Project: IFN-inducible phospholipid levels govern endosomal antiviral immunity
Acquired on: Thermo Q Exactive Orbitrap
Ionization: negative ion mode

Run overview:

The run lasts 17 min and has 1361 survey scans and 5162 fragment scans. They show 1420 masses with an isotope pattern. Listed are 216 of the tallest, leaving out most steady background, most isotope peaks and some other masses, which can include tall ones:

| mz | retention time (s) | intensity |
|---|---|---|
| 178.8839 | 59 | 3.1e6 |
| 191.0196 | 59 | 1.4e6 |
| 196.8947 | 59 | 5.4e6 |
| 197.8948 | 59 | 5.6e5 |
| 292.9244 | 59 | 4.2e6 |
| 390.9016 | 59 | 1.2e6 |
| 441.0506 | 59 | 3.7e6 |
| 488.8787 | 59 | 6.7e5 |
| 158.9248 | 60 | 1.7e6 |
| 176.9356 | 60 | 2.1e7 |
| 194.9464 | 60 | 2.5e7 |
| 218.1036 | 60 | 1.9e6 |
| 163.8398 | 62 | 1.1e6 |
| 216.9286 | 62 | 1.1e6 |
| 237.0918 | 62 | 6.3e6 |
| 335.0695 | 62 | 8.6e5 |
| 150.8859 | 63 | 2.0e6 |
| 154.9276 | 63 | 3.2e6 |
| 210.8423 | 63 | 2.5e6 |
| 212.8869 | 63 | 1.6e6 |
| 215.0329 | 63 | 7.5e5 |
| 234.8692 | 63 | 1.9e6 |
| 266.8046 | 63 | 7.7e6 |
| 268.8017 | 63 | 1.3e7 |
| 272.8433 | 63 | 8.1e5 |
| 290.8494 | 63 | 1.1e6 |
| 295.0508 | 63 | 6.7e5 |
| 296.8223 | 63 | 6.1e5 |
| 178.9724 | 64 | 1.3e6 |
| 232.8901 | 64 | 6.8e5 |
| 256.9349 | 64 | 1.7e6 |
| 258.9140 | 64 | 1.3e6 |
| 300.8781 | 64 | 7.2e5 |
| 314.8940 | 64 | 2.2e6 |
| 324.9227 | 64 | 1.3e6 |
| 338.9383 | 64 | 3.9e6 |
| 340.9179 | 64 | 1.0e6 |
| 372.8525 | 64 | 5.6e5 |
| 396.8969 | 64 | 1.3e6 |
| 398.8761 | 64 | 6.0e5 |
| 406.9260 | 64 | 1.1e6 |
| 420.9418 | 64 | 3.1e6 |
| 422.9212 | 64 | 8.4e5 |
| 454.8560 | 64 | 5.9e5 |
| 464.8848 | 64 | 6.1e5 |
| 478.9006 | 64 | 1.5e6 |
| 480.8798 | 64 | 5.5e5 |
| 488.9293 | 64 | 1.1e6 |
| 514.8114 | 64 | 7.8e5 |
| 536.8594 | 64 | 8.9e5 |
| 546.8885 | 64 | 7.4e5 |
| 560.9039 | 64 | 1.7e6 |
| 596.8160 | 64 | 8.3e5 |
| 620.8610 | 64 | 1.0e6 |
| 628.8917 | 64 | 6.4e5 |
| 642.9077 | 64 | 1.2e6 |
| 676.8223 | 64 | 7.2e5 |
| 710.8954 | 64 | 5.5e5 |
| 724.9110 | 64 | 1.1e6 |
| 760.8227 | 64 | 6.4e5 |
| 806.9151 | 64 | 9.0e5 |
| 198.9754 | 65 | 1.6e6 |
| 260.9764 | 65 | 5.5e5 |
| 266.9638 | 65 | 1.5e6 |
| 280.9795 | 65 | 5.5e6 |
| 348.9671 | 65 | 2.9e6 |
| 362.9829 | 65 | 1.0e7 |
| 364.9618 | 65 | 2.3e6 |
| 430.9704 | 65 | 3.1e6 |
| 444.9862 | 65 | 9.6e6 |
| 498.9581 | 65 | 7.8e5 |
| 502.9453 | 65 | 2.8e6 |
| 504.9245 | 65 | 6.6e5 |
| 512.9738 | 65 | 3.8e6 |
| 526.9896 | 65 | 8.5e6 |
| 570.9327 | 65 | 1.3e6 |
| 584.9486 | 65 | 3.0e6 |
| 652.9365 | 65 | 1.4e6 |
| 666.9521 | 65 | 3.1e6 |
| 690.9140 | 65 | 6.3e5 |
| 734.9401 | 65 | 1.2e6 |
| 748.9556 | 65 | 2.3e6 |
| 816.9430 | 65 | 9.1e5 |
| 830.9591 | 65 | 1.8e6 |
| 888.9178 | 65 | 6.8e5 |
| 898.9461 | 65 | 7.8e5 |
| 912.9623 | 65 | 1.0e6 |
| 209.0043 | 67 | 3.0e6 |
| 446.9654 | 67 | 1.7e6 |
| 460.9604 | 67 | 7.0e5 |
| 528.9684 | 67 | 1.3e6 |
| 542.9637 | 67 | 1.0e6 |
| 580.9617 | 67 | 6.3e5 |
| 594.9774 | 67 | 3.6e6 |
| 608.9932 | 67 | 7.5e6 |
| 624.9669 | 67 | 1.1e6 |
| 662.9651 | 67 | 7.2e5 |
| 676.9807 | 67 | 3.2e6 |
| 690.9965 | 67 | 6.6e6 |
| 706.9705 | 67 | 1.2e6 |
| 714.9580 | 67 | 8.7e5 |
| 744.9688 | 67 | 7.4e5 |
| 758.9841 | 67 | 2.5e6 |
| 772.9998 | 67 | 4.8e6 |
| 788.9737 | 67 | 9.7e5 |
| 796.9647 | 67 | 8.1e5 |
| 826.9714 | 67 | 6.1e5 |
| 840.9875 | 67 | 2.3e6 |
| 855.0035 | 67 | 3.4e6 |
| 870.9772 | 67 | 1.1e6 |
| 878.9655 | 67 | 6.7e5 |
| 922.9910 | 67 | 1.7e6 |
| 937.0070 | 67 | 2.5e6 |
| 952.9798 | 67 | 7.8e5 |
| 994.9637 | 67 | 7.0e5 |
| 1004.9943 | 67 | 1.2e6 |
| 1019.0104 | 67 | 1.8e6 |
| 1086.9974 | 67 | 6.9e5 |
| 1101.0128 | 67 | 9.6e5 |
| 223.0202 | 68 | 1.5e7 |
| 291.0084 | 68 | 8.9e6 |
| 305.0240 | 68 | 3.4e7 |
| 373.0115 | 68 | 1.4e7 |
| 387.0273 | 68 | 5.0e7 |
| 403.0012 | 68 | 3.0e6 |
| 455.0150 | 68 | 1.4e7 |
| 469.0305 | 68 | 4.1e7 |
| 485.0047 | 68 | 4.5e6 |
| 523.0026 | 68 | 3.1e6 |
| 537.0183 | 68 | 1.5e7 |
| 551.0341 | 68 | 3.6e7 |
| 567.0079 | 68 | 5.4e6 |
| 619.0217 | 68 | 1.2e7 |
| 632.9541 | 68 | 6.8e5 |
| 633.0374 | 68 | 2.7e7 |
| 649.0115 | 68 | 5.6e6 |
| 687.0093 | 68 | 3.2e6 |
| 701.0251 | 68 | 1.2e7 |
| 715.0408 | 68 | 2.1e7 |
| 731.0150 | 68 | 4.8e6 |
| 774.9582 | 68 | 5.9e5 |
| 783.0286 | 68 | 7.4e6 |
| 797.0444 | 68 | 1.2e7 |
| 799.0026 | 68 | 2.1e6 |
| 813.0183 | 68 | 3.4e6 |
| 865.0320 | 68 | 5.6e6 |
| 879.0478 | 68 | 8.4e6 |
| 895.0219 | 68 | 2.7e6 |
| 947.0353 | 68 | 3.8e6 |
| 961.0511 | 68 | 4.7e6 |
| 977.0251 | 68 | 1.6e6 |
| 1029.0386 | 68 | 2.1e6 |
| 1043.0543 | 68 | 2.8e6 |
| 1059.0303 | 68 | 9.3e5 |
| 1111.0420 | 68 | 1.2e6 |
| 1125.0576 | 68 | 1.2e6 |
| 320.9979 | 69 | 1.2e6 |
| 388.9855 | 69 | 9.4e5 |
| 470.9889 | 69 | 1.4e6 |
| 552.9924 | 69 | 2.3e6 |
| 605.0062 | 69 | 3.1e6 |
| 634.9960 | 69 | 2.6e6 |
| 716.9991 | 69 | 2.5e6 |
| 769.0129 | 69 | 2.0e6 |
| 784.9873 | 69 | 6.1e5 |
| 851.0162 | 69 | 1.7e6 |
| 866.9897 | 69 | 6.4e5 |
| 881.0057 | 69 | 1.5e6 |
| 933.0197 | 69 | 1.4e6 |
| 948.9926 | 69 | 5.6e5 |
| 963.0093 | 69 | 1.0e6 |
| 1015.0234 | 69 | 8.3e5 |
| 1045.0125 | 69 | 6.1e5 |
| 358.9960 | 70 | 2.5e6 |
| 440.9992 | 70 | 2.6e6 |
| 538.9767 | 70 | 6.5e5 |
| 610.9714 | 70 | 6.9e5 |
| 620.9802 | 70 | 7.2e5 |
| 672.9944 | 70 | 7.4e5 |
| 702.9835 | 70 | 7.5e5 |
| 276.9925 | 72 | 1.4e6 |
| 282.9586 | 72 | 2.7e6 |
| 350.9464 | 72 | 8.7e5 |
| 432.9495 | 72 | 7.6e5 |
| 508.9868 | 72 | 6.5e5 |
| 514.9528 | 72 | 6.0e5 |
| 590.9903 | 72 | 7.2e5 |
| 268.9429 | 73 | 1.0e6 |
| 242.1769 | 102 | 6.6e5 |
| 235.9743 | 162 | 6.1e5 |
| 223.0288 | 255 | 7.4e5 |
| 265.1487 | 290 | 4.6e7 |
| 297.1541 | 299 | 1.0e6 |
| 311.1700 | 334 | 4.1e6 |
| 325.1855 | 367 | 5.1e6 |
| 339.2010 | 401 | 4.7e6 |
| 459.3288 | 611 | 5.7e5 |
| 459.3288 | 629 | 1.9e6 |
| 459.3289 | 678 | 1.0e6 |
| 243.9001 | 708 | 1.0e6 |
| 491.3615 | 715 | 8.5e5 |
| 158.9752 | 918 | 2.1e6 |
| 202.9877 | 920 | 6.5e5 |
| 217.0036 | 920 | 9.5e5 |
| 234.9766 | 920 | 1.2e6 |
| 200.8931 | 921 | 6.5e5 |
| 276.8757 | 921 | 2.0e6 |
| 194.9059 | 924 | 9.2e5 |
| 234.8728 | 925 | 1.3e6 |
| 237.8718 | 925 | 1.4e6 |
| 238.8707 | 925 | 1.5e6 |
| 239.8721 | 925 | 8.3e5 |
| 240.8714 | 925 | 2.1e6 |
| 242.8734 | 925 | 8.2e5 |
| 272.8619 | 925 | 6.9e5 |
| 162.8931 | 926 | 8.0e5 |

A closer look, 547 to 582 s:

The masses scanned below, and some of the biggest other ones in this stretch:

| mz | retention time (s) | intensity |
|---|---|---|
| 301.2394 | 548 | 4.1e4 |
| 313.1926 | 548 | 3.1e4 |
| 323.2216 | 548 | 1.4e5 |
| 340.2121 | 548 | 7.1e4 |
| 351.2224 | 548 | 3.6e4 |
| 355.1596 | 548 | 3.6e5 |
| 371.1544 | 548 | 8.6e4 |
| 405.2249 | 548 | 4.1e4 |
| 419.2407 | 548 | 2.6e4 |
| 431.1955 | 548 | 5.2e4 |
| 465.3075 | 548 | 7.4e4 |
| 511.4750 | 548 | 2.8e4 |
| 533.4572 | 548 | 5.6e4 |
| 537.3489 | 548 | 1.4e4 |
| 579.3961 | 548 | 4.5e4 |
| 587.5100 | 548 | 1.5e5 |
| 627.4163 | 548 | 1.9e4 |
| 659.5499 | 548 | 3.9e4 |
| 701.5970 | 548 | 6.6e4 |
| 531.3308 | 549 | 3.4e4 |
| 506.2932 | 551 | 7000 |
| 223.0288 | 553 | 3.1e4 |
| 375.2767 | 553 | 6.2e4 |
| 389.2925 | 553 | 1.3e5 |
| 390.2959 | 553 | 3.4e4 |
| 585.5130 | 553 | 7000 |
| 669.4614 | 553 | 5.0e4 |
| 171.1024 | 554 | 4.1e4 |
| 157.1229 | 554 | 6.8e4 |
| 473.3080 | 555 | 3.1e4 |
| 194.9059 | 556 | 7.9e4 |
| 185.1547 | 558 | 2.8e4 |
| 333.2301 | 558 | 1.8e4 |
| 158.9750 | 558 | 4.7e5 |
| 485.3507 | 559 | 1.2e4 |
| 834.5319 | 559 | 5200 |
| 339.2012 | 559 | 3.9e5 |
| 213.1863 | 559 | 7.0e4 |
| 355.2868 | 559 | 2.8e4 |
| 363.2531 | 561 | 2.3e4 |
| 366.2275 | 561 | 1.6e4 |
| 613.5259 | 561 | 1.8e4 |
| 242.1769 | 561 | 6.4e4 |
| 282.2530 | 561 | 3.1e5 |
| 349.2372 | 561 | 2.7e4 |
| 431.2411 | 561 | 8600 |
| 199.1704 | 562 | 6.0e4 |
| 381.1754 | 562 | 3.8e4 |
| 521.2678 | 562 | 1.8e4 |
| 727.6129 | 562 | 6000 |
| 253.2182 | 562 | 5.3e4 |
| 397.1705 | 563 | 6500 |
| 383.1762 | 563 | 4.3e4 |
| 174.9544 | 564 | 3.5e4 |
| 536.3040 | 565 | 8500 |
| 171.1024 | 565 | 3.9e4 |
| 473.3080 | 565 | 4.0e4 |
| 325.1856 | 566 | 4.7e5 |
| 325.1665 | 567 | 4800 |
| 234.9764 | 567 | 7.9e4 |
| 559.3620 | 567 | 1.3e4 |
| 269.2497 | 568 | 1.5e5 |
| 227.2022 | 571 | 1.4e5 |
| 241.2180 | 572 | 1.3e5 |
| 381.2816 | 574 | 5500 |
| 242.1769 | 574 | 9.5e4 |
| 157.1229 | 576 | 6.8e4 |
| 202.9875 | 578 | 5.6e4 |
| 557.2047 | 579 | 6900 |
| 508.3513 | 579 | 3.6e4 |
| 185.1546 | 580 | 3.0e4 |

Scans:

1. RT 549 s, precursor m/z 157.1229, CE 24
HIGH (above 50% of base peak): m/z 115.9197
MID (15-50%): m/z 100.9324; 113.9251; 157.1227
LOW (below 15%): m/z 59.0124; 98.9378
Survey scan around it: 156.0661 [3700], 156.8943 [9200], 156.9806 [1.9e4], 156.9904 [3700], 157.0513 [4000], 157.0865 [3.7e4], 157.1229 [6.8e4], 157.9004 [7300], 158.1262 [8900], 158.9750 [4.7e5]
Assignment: Tentative composition C9H17O2-. Much of the strong signal is not assigned to this ion. The spectrum may be mixed.

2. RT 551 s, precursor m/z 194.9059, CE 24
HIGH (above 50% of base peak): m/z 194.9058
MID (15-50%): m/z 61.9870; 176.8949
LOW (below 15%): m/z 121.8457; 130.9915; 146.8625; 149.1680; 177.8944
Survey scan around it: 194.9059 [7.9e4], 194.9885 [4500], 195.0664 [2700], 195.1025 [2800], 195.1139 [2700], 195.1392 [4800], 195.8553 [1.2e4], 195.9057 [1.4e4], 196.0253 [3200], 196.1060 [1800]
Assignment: Likely inorganic or metal-containing ion. Estimated probability 0.80.

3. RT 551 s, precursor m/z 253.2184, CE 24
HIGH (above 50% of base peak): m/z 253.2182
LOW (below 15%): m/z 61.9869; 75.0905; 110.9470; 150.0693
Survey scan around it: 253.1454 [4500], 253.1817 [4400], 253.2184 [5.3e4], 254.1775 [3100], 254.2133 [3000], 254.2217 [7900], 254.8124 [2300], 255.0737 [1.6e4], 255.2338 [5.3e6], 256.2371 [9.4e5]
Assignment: Tentative composition C16H29O2-.

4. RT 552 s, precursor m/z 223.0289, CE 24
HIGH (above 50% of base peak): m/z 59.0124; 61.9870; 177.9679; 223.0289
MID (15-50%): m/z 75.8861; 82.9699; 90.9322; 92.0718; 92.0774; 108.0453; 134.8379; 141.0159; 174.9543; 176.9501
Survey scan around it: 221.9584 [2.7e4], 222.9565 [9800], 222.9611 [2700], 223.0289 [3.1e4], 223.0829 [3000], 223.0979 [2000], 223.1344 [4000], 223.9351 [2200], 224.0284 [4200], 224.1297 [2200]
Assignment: Likely inorganic or metal-containing ion. Estimated probability 0.80.

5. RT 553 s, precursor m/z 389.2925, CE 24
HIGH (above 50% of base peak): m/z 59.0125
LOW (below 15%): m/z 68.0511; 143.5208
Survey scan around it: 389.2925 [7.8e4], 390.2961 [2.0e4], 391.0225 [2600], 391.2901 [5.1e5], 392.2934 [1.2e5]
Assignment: Tentative composition C21H41O6-. This scan alone may not settle the call. Estimated probability 0.80.

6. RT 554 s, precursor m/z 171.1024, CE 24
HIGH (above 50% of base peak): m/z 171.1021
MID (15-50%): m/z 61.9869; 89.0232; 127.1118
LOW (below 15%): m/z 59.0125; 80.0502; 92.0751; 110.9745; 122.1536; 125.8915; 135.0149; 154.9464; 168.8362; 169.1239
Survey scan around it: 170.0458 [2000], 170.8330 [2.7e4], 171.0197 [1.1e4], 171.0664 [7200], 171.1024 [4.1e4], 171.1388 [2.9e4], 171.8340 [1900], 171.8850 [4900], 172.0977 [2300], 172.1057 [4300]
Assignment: Tentative composition C9H15O3-. This scan alone may not settle the call. The spectrum may be mixed.

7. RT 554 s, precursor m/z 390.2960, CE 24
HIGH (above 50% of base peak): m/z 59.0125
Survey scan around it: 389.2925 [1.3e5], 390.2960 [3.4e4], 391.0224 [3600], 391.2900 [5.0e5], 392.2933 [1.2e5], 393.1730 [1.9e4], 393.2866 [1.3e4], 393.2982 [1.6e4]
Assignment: Tentative composition C21H41O6-. The selected precursor is its M+1 isotope peak. Estimated probability 0.78.

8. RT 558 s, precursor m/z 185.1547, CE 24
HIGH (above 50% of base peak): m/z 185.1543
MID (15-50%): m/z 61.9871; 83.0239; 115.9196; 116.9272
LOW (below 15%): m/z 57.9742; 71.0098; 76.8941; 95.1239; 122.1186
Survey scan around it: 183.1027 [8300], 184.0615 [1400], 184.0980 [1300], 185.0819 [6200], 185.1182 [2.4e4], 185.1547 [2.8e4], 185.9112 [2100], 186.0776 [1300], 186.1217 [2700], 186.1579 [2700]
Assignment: Tentative composition C11H21O2-. This scan alone may not settle the call. The spectrum may be mixed.

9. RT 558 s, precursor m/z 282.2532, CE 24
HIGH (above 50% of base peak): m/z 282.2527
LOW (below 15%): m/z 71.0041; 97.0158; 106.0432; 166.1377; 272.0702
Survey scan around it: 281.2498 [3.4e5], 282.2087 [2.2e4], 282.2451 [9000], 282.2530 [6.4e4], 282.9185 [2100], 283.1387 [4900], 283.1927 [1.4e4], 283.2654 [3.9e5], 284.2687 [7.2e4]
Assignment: Tentative composition C18H33O2-. The selected precursor is its M+1 isotope peak.

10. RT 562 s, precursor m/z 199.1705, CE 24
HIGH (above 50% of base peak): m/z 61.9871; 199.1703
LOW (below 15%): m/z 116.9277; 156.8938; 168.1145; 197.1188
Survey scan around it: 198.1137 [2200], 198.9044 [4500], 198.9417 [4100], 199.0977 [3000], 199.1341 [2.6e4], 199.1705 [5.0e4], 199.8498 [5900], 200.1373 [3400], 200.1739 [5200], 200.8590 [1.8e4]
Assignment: Ion formula C12H23O2-; adduct and structure open.

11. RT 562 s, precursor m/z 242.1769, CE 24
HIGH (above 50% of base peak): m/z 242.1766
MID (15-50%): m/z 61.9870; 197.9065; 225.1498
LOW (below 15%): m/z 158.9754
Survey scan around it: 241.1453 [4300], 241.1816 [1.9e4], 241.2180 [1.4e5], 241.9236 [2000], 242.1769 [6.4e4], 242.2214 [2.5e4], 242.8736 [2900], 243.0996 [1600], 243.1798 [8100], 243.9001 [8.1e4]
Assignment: Ion formula C13H24NO3-; adduct and structure open. This scan alone may not settle the call. Estimated probability 0.96.

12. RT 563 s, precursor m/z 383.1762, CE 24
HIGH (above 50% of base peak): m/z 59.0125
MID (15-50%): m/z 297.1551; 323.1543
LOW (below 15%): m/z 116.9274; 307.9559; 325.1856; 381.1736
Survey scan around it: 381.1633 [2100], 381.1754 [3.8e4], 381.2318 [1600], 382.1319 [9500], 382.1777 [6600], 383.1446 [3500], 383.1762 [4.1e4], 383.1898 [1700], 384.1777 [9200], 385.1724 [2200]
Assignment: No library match. Tentative formulas, best first: C25H23N2O2-, score 0.28. Precursor loses C2H4O2 to 323.1543.

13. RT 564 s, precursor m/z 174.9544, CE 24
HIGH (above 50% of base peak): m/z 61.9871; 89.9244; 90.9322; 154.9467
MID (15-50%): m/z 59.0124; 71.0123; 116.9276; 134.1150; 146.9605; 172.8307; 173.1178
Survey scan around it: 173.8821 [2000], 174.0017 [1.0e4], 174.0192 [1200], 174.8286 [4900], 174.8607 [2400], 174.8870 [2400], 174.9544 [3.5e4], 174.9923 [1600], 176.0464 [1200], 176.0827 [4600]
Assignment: Likely inorganic or metal-containing ion. Estimated probability 0.80.

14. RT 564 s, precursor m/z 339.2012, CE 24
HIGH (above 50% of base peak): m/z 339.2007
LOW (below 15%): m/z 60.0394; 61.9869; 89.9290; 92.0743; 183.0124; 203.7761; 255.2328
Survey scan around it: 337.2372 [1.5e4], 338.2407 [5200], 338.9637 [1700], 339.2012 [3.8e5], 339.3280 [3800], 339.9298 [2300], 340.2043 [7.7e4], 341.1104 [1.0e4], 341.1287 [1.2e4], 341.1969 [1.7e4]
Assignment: Tentative composition C19H31O3S-.

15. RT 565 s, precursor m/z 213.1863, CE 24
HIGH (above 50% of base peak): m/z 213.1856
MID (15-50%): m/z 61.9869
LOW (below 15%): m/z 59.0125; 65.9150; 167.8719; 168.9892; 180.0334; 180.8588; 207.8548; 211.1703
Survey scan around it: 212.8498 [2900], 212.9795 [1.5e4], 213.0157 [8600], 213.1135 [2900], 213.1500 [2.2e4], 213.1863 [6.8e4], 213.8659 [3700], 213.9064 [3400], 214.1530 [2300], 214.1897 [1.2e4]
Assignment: Tentative composition C13H25O2-. This scan alone may not settle the call.

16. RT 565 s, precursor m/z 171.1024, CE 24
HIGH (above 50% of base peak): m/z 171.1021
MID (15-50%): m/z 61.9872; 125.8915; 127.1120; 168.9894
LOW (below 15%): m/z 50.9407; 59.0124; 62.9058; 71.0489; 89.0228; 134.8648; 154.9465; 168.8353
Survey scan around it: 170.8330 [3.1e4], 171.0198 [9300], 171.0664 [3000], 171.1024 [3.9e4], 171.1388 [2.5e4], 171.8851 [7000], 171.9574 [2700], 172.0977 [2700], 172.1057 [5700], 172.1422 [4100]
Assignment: Tentative composition C9H15O3-. This scan alone may not settle the call. The spectrum may be mixed.

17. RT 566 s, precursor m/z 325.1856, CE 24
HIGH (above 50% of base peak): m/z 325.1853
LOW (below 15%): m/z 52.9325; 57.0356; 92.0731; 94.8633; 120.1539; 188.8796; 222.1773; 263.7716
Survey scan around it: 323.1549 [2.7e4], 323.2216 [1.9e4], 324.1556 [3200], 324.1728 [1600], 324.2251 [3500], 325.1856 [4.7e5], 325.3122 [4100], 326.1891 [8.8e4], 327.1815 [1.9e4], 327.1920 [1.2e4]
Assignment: Ion formula C18H29O3S-; adduct and structure open. This scan alone may not settle the call.

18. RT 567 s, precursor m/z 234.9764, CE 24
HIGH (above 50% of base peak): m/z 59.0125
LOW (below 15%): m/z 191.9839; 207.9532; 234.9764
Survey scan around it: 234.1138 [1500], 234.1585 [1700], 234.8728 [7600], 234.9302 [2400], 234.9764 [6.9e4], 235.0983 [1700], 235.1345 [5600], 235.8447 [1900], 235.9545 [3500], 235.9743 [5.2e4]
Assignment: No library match. Tentative formulas, best first: C6H4ClN2O6-, score 0.62; C4H9ClO7P-, score 0.12.

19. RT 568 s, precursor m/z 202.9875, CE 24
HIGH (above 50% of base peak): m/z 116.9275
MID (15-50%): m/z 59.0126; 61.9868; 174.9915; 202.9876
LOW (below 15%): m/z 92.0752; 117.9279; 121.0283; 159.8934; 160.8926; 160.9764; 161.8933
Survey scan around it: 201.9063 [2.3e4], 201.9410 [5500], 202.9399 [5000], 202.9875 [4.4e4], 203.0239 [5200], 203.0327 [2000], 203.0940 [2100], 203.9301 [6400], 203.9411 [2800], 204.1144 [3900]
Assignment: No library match. Formula: undetermined. Precursor loses CO to 174.9915, C2H2O to 160.9764.

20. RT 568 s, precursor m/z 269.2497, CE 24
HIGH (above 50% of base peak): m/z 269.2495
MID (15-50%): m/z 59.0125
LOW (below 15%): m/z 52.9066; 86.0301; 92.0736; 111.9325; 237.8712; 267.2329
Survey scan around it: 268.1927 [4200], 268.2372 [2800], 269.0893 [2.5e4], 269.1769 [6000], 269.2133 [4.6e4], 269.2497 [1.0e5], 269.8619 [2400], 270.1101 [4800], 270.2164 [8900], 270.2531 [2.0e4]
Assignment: C17H33O2-; most likely C17H34O2 as [M-H]-. No structure assigned.

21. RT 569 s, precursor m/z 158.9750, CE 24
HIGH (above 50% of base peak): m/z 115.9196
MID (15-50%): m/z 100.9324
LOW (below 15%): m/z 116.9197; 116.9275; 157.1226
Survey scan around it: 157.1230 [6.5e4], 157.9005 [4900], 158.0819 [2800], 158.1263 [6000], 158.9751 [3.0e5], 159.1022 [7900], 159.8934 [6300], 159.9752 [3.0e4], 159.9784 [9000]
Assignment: Likely inorganic or metal-containing ion. Estimated probability 0.80.

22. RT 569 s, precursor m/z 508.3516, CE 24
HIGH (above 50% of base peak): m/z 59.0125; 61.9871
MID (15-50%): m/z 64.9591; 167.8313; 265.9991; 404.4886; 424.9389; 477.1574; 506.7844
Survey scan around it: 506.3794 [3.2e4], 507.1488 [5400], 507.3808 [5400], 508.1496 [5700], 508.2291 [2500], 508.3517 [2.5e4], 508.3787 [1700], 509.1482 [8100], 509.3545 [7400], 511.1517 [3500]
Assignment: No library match. Tentative formulas, best first: C25H50NO9-, score 0.10.

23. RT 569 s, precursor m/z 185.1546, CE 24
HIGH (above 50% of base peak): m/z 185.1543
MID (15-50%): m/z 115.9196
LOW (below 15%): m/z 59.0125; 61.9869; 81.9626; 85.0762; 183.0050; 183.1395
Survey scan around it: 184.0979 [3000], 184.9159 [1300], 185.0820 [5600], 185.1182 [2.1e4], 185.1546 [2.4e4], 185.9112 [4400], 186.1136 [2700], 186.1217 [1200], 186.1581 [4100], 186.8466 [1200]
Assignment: Ion formula C11H21O2-; adduct and structure open. This scan alone may not settle the call. The spectrum may be mixed.

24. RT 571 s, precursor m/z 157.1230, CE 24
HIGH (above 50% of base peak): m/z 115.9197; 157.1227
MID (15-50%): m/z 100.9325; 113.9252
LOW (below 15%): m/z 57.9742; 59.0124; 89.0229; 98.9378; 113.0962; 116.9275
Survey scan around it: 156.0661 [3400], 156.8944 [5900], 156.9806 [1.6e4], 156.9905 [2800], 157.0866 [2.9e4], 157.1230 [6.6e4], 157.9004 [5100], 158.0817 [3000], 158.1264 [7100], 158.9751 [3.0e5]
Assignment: Tentative composition C9H17O2-. Much of the strong signal is not assigned to this ion. The spectrum may be mixed.

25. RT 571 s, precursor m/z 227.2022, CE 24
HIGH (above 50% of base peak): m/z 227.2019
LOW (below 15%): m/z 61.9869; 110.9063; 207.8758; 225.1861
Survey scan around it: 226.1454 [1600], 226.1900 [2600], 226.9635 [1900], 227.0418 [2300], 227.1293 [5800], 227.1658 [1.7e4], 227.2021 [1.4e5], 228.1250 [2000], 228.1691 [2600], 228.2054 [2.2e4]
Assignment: Tentative composition C14H27O2-.

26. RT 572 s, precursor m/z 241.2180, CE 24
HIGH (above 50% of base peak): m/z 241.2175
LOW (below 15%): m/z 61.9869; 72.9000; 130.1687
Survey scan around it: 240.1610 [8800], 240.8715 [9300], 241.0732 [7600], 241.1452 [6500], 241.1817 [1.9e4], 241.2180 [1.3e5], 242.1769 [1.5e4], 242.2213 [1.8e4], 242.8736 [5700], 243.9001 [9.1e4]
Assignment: Tentative composition C15H29O2-.

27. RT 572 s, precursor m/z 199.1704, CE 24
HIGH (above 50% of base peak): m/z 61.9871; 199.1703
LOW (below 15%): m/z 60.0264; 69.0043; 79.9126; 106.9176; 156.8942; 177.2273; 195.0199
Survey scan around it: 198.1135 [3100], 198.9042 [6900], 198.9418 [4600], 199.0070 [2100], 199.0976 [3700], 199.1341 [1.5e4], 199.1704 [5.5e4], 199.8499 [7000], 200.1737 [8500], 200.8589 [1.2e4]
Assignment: Likely inorganic or metal-containing ion. Estimated probability 0.80.

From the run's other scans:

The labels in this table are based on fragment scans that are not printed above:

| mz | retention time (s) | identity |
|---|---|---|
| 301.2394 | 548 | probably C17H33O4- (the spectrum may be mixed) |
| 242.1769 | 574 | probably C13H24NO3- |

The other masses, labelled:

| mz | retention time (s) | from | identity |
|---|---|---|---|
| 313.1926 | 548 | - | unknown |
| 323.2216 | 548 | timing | probably [M-H+HCOONa]- of the molecule that gives 301.2394 (C16H32O2) |
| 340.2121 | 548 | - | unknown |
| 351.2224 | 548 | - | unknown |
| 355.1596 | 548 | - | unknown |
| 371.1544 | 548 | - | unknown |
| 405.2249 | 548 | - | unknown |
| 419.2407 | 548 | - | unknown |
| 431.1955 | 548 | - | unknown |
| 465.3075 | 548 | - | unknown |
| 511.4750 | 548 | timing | probably [2M-H]- of the molecule that gives 301.2394 (C16H32O2) |
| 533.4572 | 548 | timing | probably [2M+Na-2H]- of the molecule that gives 301.2394 (C16H32O2) |
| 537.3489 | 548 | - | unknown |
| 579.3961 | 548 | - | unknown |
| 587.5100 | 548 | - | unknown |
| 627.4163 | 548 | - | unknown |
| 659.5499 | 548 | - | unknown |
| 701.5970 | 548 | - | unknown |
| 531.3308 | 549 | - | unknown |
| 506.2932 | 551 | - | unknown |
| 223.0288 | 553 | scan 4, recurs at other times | probably an inorganic or metal-containing ion (perhaps background, or a peak's tail) |
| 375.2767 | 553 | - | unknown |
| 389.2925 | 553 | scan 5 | tentatively C21H41O6- |
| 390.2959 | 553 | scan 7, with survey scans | probably an isotope peak of 389.2925 |
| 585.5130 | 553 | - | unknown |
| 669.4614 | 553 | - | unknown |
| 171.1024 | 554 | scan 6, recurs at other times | tentatively C9H15O3- (the spectrum may be mixed) (perhaps background, or a peak's tail) |
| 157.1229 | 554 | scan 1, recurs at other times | tentatively C9H17O2- (the spectrum may be mixed) (perhaps background, or a peak's tail) |
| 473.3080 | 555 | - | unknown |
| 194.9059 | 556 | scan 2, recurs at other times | probably an inorganic or metal-containing ion (perhaps background, or a peak's tail) |
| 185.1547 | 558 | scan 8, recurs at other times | tentatively C11H21O2- (the spectrum may be mixed) (perhaps background, or a peak's tail) |
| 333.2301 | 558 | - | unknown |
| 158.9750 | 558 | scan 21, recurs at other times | probably an inorganic or metal-containing ion (perhaps background, or a peak's tail) |
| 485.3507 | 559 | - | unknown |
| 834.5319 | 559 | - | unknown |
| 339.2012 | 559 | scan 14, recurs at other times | tentatively C19H31O3S- (perhaps background, or a peak's tail) |
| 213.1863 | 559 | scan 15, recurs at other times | tentatively C13H25O2- (perhaps background, or a peak's tail) |
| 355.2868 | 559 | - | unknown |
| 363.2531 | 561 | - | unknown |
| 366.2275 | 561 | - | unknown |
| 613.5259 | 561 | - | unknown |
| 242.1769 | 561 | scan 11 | probably C13H24NO3- |
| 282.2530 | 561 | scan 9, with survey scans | probably an isotope peak of 281.2497 |
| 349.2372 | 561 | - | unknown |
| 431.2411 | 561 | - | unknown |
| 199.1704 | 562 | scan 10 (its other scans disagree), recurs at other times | probably C12H23O2- (perhaps background, or a peak's tail) |
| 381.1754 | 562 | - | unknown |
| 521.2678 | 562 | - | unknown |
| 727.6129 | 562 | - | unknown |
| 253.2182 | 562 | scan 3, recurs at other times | tentatively C16H29O2- (perhaps background, or a peak's tail) |
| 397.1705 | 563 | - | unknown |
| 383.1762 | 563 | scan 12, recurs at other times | unknown (perhaps background, or a peak's tail) |
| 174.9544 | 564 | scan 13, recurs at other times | probably an inorganic or metal-containing ion (perhaps background, or a peak's tail) |
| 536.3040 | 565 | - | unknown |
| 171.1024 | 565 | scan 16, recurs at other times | tentatively C9H15O3- (the spectrum may be mixed) (perhaps background, or a peak's tail) |
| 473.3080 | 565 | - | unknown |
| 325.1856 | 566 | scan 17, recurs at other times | probably C18H29O3S- (perhaps background, or a peak's tail) |
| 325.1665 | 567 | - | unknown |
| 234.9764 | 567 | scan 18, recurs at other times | unknown (perhaps background, or a peak's tail) |
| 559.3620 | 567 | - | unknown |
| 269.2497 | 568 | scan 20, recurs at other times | probably C17H34O2 [M-H]- (perhaps background, or a peak's tail) |
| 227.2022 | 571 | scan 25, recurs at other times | tentatively C14H27O2- (perhaps background, or a peak's tail) |
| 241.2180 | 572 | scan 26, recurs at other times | tentatively C15H29O2- (perhaps background, or a peak's tail) |
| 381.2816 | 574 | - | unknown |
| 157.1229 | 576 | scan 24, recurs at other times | tentatively C9H17O2- (the spectrum may be mixed) (perhaps background, or a peak's tail) |
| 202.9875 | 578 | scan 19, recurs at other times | unknown (perhaps background, or a peak's tail) |
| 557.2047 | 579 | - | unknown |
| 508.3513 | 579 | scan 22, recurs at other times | unknown (perhaps background, or a peak's tail) |
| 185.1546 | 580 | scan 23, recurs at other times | probably C11H21O2- (the spectrum may be mixed) (perhaps background, or a peak's tail) |

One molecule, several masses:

- At 548 s, 4 masses probably come from one molecule, C16H32O2: 301.2394 [M+HCOO]-, 323.2216 [M-H+HCOONa]-, 511.4750 [2M-H]- and 533.4572 [2M+Na-2H]-.